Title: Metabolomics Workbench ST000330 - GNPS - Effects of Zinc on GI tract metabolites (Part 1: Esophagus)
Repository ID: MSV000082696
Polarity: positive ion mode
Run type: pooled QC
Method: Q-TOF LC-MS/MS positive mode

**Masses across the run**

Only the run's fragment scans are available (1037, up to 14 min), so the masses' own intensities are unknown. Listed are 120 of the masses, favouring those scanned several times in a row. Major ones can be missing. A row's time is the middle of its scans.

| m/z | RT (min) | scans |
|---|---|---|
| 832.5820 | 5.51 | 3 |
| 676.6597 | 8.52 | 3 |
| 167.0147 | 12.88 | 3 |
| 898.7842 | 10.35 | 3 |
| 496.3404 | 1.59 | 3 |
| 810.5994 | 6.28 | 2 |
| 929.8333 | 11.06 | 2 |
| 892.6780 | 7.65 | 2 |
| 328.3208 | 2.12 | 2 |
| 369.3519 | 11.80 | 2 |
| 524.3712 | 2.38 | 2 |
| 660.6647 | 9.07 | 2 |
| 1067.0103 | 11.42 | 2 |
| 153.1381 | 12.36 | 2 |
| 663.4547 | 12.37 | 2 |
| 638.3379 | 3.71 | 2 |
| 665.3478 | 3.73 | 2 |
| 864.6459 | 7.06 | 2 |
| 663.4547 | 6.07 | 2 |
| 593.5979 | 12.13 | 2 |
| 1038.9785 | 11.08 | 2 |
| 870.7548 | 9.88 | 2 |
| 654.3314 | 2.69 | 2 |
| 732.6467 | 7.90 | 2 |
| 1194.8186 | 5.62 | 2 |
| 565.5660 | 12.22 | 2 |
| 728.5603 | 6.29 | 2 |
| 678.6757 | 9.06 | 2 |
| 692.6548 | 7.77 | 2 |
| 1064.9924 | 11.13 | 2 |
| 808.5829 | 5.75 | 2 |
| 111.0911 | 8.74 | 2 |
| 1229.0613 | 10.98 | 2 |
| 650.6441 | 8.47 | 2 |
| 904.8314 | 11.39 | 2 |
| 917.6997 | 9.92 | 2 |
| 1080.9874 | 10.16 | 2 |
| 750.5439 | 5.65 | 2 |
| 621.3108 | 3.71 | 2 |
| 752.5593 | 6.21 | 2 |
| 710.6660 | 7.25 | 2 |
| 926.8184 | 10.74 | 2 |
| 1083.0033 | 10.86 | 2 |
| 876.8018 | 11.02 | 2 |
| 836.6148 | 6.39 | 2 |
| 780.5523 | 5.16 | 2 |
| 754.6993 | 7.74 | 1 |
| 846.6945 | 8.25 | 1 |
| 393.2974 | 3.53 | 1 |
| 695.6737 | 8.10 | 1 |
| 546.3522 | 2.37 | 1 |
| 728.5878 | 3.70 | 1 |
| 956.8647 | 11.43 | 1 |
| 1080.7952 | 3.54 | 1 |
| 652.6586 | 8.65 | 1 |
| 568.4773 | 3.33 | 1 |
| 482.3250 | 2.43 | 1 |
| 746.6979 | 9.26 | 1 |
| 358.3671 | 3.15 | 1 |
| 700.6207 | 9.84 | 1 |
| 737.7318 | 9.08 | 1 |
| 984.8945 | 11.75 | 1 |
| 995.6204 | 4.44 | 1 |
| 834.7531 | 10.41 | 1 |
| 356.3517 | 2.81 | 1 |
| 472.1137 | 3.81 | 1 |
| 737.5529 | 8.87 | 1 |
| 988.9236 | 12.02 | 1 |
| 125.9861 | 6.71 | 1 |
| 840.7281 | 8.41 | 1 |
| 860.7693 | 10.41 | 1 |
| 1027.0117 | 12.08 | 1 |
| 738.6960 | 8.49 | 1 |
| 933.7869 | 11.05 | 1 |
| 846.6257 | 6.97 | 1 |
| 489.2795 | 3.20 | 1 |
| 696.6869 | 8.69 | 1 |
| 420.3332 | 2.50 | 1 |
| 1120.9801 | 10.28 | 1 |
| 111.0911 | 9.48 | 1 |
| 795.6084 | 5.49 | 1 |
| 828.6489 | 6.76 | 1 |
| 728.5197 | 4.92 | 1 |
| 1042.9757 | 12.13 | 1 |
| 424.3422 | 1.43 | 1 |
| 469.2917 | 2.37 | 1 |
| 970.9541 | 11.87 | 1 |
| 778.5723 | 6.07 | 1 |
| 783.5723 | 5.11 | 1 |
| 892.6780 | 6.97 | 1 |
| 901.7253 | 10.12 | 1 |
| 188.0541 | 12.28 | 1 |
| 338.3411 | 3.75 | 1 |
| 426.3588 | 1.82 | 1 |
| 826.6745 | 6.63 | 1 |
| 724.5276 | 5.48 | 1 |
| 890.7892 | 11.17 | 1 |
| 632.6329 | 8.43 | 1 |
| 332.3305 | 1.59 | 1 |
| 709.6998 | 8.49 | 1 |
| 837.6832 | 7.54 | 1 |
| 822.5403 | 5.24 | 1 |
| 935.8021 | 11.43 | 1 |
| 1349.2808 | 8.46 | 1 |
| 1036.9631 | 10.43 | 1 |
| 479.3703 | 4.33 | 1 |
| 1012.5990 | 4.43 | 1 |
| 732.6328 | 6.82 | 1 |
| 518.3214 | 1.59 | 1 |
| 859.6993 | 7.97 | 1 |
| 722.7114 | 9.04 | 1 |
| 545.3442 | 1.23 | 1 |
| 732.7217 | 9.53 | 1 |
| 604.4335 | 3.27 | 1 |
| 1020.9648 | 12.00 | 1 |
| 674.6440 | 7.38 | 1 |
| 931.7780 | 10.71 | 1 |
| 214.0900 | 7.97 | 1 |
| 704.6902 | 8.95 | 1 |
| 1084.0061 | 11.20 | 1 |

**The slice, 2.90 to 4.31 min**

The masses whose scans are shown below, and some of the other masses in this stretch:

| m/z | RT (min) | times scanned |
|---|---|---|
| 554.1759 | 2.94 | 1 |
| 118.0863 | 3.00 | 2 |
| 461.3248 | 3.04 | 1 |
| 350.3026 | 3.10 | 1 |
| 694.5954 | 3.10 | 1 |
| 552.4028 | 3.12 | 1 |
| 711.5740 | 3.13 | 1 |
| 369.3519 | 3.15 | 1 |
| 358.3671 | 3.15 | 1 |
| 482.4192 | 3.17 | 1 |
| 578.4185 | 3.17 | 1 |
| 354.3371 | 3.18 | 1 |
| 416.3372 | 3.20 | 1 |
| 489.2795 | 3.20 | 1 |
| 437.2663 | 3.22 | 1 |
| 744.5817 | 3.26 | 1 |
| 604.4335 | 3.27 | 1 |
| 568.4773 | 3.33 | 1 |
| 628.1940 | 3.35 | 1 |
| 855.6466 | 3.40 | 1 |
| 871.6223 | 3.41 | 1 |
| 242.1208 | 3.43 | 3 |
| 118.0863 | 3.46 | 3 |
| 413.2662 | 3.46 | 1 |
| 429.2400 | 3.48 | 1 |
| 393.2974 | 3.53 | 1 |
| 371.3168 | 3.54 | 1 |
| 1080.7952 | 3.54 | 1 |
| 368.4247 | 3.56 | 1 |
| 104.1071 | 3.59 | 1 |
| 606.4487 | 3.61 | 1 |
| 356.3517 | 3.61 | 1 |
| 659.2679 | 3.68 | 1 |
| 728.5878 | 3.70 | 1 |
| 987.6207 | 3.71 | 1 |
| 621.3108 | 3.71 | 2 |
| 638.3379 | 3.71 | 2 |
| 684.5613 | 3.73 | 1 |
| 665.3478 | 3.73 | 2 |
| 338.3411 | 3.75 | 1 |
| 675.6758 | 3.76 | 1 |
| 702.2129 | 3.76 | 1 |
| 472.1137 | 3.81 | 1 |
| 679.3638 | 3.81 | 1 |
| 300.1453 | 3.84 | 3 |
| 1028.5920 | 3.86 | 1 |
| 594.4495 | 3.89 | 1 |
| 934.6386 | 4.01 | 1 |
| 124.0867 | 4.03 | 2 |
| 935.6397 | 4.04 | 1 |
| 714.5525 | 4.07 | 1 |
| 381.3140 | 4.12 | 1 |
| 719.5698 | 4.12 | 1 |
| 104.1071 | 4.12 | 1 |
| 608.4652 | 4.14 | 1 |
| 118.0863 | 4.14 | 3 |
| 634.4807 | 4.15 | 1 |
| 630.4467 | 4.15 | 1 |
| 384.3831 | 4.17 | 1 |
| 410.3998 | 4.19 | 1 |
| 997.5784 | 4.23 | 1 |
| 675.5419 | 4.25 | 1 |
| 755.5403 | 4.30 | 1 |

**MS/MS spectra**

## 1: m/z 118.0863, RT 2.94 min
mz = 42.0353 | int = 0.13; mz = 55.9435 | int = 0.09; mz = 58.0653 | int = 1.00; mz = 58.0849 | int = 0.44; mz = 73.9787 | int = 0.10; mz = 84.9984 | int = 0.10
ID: The ion is C5H12NO2+.
Peak formulas, by exact mass:
- 58.0653 C3H8N+

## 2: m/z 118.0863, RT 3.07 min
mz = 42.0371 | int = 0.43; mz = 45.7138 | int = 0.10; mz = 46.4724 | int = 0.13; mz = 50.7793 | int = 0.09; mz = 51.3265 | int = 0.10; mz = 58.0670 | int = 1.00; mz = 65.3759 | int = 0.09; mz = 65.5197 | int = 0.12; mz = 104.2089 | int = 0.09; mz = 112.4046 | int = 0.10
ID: The ion is C5H12NO2+. A better scan would help confirm this. Some main peaks are unassigned, so the spectrum may be mixed.

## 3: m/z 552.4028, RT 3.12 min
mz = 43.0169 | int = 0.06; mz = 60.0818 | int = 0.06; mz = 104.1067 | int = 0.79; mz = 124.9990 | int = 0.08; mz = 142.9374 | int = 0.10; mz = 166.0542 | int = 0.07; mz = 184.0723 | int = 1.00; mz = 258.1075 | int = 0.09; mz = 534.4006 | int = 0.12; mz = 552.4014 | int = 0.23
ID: lysophosphatidylcholine; LPC 20:0; C28H58NO7P; [M+H]+.
Peak formulas, by exact mass:
- 43.0169 C2H3O+
- 104.1067 C5H14NO+
- 124.9990 C2H6O4P+
- 184.0723 C5H15NO4P+
- 552.4014 precursor

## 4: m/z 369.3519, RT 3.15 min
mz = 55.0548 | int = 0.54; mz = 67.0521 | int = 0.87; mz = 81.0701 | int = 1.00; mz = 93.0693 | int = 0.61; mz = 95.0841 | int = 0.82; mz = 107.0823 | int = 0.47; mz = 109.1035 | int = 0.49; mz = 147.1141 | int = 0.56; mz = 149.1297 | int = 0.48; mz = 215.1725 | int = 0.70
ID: The ion is C27H45+. Some main peaks are unassigned, so the spectrum may be mixed.

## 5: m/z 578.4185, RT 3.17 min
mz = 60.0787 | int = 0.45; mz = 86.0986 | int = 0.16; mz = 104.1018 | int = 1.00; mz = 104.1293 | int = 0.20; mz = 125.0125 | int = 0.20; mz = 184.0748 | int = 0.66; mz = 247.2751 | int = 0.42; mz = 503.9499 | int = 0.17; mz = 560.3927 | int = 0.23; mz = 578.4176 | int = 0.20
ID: The ion is C30H61NO7P+. Some main peaks are unassigned, so the spectrum may be mixed.

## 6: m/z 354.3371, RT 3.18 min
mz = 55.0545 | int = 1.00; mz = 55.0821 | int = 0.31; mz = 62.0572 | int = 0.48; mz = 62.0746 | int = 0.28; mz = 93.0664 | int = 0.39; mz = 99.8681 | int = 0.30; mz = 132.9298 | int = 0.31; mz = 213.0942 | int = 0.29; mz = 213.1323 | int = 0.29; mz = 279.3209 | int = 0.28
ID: Ion formula probably C22H44NO2+. Some main peaks are unassigned, so the spectrum may be mixed.

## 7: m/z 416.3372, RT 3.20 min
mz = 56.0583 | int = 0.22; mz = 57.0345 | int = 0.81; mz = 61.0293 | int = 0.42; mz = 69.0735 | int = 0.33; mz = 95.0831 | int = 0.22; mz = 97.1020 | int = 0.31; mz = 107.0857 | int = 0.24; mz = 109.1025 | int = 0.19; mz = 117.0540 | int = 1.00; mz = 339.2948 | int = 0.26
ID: Ion formula probably C23H46NO5+. The call may need more than this one scan.

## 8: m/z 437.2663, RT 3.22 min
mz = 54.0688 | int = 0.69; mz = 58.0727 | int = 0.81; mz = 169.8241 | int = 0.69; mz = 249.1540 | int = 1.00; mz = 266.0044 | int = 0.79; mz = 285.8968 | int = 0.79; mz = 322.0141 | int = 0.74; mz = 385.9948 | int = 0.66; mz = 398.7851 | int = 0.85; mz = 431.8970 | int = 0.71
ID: Ion formula probably C21H42O7P+. Some main peaks are unassigned, so the spectrum may be mixed.

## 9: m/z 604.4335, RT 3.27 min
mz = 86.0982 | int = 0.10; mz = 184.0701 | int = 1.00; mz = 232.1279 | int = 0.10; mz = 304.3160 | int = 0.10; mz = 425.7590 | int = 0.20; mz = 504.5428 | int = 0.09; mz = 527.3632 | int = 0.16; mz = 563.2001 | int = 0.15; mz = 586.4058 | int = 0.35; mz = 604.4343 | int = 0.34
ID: Ion formula probably C32H63NO7P+.

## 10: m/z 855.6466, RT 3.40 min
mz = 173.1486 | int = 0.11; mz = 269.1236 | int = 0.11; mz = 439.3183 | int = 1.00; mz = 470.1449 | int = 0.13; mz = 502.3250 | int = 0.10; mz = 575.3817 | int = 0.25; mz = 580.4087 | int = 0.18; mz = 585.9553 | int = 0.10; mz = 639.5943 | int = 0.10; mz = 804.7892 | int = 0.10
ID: Ion formula probably C54H88NaO6+.
Peak formulas, by exact mass:
- 439.3183 C29H43O3+
- 580.4087 C37H56O5+•

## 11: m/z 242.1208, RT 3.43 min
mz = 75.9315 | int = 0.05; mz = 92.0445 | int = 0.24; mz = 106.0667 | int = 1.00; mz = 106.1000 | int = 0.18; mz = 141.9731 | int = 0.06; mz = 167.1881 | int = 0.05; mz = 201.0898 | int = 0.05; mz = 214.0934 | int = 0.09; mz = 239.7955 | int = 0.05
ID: Ion formula probably C12H20NO2S+. A better scan would help confirm this. Some main peaks are unassigned, so the spectrum may be mixed.

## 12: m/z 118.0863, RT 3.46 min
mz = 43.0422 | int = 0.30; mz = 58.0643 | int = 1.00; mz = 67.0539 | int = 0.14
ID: The ion is C5H12NO2+.
Peak formulas, by exact mass:
- 58.0643 C3H8N+

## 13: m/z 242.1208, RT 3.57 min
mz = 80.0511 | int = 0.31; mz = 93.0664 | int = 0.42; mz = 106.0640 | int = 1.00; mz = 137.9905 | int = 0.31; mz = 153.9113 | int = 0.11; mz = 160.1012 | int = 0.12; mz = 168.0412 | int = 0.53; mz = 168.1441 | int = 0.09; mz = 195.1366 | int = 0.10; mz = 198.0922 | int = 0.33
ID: Likely formula C12H19NO2S ([M+H]+, ion C12H20NO2S+). Some main peaks are unassigned, so the spectrum may be mixed.

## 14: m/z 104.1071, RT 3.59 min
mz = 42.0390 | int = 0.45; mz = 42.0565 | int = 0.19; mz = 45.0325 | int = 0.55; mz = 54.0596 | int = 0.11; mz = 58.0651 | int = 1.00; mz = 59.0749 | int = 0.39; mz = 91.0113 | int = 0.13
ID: The ion is C5H14NO+. Possibly formed in the source.
Peak formulas, by exact mass:
- 45.0325 C2H5O+
- 58.0651 C3H8N+

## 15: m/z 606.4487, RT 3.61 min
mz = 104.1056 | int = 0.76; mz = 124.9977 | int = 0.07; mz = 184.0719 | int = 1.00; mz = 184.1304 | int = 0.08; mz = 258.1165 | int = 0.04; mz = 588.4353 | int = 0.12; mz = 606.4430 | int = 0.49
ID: LPC 24:1, C32H64NO7P, [M+H]+; lysophosphatidylcholine by its class-specific fragments. Double-bond position and branching are not determined.
Peak formulas, by exact mass:
- 104.1056 C5H14NO+
- 184.0719 C5H15NO4P+
- 588.4353 C32H63NO6P+
- 606.4430 precursor

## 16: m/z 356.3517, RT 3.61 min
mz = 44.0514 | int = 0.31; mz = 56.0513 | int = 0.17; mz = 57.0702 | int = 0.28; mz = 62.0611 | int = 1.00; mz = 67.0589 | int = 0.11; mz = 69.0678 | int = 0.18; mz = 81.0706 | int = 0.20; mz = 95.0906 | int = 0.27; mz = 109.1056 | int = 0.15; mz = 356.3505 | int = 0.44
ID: N-acylethanolamine; NAE 20:0; C22H45NO2; [M+H]+. Branching and the place of the chain on the backbone are not determined.
Peak formulas, by exact mass:
- 57.0702 C4H9+
- 356.3505 precursor

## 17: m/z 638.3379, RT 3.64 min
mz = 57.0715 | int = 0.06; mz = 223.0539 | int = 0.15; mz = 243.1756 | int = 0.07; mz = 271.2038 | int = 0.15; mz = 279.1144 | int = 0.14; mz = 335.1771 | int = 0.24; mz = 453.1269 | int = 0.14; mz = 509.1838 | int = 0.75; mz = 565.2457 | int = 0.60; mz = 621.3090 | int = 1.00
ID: Ion formula probably C33H54NO7P2+.
Peak formulas, by exact mass:
- 271.2038 C19H27O+
- 279.1144 C22H15+
- 335.1771 C26H23+
- 509.1838 C25H35O7P2+
- 565.2457 C29H43O7P2+
- 621.3090 C33H51O7P2+
Candidates for C33H50O7P2 [M+NH4]+, with the chance of each:
- CC(C)(C)c1ccc(OP2OCC3(CO2)COP(=O)(Oc2ccc(C(C)(C)C)cc2C(C)(C)C)OC3)c(C(C)(C)C)c1: 0.39
- something else: 0.61

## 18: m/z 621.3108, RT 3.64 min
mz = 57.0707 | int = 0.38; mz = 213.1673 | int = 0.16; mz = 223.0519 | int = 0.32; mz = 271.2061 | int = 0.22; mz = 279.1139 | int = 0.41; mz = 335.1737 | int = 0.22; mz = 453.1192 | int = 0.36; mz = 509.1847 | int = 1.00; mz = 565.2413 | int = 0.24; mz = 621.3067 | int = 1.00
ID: Likely formula C33H50O7P2 ([M+H]+, ion C33H51O7P2+).

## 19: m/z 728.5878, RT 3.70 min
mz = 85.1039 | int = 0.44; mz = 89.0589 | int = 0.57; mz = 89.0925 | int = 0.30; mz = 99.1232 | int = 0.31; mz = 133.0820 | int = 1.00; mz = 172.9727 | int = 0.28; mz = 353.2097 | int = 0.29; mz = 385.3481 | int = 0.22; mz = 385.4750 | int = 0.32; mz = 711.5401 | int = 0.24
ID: Likely formula C38H78O11 ([M+NH4]+, ion C38H82NO11+). Some main peaks are unassigned, so the spectrum may be mixed.

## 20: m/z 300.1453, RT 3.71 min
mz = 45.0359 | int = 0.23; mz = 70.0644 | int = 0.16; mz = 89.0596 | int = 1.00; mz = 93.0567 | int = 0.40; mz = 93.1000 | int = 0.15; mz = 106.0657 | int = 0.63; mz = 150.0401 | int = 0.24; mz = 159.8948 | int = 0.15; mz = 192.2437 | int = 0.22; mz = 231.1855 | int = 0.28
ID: No confident match or formula.

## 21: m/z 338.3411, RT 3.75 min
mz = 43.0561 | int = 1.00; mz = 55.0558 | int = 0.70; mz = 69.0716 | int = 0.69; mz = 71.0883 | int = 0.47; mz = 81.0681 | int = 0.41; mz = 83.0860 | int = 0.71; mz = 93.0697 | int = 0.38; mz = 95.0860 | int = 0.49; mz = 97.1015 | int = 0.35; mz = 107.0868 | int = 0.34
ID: No confident match or formula.

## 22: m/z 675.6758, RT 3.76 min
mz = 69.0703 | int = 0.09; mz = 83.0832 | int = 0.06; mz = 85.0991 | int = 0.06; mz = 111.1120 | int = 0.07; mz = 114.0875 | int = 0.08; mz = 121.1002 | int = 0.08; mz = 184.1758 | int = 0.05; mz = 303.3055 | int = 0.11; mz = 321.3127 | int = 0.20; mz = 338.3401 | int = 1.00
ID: The ion at 338.3401 would be the monomer if this is a proton-bound dimer. Tentative formulas, best first: C44H87N2O2+ 0.22.

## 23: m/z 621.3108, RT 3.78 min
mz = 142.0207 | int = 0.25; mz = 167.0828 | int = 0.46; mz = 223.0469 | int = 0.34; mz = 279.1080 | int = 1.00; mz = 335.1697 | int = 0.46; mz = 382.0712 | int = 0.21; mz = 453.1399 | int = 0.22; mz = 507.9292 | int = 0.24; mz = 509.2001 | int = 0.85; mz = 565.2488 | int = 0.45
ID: The ion is C33H51O7P2+. A better scan would help confirm this.

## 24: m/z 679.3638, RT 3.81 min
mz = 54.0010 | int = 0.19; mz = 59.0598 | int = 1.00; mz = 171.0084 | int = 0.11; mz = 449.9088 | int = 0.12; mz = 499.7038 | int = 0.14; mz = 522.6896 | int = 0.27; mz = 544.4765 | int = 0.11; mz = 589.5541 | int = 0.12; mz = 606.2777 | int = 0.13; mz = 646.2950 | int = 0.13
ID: No confident match or formula.

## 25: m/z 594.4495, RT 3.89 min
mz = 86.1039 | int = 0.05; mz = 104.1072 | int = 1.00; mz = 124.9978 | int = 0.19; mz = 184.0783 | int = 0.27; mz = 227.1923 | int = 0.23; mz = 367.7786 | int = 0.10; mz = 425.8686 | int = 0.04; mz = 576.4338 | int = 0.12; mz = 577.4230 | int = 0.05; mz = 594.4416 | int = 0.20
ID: Likely formula C31H64NO7P ([M+H]+, ion C31H65NO7P+).
Peak formulas, by exact mass:
- 104.1072 C5H14NO+
- 576.4338 C31H63NO6P+
- 594.4416 precursor

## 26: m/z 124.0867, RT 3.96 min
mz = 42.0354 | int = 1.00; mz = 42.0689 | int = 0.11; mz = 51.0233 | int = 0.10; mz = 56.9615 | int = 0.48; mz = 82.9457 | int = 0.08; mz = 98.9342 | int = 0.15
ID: Ion formula probably C6H10N3+. The call may need more than this one scan. Some main peaks are unassigned, so the spectrum may be mixed.

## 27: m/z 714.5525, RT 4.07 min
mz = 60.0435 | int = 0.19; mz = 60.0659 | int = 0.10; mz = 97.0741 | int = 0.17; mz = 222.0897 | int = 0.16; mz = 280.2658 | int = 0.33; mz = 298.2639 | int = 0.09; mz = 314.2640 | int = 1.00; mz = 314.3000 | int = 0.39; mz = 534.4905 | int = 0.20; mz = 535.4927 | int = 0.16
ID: Ion formula probably C40H76NO9+. Some main peaks are unassigned, so the spectrum may be mixed.

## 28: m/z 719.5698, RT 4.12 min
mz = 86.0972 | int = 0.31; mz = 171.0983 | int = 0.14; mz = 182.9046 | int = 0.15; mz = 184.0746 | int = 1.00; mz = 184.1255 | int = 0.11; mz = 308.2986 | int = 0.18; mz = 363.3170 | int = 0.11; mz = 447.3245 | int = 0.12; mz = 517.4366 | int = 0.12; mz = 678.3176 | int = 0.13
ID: Ion formula probably C39H80N2O7P+.

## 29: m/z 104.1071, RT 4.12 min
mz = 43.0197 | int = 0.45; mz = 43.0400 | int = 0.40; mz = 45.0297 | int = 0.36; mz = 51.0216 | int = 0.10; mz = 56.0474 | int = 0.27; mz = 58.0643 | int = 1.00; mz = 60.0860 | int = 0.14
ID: The ion is C5H14NO+. Some main peaks are unassigned, so the spectrum may be mixed.

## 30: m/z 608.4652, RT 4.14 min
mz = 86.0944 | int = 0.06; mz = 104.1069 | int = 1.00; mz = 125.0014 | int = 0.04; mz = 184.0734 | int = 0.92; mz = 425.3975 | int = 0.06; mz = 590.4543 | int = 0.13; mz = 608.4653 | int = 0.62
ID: [M+H]+ of LPC 24:0, C32H66NO7P (rule-based lipid annotation).
Peak formulas, by exact mass:
- 104.1069 C5H14NO+
- 425.3975 C27H53O3+
- 608.4653 precursor

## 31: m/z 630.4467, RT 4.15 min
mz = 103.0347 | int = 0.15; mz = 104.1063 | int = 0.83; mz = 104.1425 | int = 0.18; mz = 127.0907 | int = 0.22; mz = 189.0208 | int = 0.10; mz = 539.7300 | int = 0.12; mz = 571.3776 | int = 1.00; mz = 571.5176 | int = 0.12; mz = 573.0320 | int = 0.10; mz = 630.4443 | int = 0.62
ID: Elutes with scan 30, and the two masses fit one molecule, C32H66NO7P, as [M+H]+ there and [M+Na]+ here. That would make the ion C32H66NNaO7P+.

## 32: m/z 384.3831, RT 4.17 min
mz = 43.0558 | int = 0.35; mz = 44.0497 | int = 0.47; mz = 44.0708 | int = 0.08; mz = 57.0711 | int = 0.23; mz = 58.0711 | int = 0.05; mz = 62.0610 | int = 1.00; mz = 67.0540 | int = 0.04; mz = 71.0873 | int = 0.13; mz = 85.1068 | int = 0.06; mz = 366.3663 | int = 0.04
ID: Fragments are those of a N-acylethanolamine. Mass fits NAE 22:0, C24H49NO2, as [M+H]+.
Peak formulas, by exact mass:
- 44.0497 C2H6N+
- 67.0540 C5H7+

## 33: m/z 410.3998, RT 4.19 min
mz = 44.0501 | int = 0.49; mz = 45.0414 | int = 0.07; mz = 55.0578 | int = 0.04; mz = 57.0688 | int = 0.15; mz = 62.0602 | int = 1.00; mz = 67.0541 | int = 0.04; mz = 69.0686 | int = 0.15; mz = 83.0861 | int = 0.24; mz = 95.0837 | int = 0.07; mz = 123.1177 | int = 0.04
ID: Lipid: NAE 24:1 (C26H51NO2, [M+H]+).
Peak formulas, by exact mass:
- 44.0501 C2H6N+
- 57.0688 C4H9+
- 62.0602 C2H8NO+
- 67.0541 C5H7+
- 69.0686 C5H9+

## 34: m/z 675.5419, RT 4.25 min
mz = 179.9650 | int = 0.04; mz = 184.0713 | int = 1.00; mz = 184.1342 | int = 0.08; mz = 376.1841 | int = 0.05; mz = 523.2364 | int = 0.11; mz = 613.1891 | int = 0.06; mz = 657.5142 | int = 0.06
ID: sphingomyelin; SM 32:1;O2; C37H75N2O6P; [M+H]+. Only the total of carbons and double bonds is known.
Peak formulas, by exact mass:
- 184.0713 C5H15NO4P+

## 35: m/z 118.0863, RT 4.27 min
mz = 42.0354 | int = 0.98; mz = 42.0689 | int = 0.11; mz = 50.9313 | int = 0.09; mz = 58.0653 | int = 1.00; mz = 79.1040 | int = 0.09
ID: The ion is C5H12NO2+. Some main peaks are unassigned, so the spectrum may be mixed.

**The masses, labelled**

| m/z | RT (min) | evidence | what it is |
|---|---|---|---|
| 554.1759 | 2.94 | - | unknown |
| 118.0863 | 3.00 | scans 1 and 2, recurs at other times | C5H12NO2+ (perhaps background, or a peak's tail) |
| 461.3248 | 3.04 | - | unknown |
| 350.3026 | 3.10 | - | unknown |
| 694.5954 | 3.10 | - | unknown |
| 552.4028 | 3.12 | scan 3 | LPC 20:0, C28H58NO7P [M+H]+ |
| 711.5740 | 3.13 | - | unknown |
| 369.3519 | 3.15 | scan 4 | probably C27H45+ (the spectrum may be mixed) |
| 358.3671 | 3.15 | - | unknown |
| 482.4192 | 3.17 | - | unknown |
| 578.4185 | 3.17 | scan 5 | probably C30H61NO7P+ (the spectrum may be mixed) |
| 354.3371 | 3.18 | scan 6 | tentatively C22H44NO2+ (the spectrum may be mixed) |
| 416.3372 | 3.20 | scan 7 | tentatively C23H46NO5+ |
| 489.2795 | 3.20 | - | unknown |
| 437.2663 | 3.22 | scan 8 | tentatively C21H42O7P+ (the spectrum may be mixed) |
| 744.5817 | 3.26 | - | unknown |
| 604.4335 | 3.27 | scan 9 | tentatively C32H63NO7P+ |
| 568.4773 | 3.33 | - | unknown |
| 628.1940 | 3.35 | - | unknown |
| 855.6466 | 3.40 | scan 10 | tentatively C54H88NaO6+ |
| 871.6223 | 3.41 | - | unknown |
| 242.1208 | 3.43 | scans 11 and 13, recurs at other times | probably C12H19NO2S [M+H]+ (the spectrum may be mixed) (perhaps background, or a peak's tail) |
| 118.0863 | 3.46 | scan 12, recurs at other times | C5H12NO2+ (perhaps background, or a peak's tail) |
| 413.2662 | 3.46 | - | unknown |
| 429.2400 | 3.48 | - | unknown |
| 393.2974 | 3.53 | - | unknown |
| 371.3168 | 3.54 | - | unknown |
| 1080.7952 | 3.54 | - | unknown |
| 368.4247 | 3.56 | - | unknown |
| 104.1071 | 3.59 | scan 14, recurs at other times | C5H14NO+ (perhaps background, or a peak's tail) |
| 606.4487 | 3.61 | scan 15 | LPC 24:1, C32H64NO7P [M+H]+ |
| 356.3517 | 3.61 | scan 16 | NAE 20:0, C22H45NO2 [M+H]+ |
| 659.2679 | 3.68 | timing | probably [M+K]+ of the molecule that gives 621.3108 (C33H50O7P2) |
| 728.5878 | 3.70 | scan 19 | probably C38H78O11 [M+NH4]+ (the spectrum may be mixed) |
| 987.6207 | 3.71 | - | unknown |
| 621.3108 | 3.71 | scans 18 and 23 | probably C33H50O7P2 [M+H]+ |
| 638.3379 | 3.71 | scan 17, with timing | probably [M+NH4]+ of the molecule that gives 621.3108 (C33H50O7P2) |
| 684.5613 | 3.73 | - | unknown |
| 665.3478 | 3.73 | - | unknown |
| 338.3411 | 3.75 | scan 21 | unknown |
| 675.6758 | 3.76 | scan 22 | unknown |
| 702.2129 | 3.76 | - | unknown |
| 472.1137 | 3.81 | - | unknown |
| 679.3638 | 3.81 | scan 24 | unknown |
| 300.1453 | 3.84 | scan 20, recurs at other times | unknown (perhaps background, or a peak's tail) |
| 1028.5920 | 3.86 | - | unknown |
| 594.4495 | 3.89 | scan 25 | probably C31H64NO7P [M+H]+ |
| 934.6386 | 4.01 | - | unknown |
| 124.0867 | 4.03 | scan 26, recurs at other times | tentatively C6H10N3+ (the spectrum may be mixed) (perhaps background, or a peak's tail) |
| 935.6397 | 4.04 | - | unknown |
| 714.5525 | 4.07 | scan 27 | tentatively C40H76NO9+ (the spectrum may be mixed) |
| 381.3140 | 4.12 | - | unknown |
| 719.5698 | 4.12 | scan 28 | tentatively C39H80N2O7P+ |
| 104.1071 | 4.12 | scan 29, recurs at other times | probably C5H14NO+ (the spectrum may be mixed) (perhaps background, or a peak's tail) |
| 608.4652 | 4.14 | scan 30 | LPC 24:0, C32H66NO7P [M+H]+ |
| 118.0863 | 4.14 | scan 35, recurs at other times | probably C5H12NO2+ (the spectrum may be mixed) (perhaps background, or a peak's tail) |
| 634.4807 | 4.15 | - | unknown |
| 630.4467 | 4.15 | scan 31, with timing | probably [M+Na]+ of the molecule that gives 608.4652 (LPC 24:0) |
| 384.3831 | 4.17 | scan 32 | NAE 22:0, C24H49NO2 [M+H]+ |
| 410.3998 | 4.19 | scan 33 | NAE 24:1, C26H51NO2 [M+H]+ |
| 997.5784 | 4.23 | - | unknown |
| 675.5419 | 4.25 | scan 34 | SM 32:1;O2, C37H75N2O6P [M+H]+ |
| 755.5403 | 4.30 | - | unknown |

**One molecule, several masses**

- At 3.71 min, 3 masses probably come from one molecule, C33H50O7P2: 621.3108 [M+H]+, 638.3379 [M+NH4]+ and 659.2679 [M+K]+.
- At 4.14 min, 2 masses probably come from one molecule, LPC 24:0 (C32H66NO7P): 608.4652 [M+H]+ and 630.4467 [M+Na]+.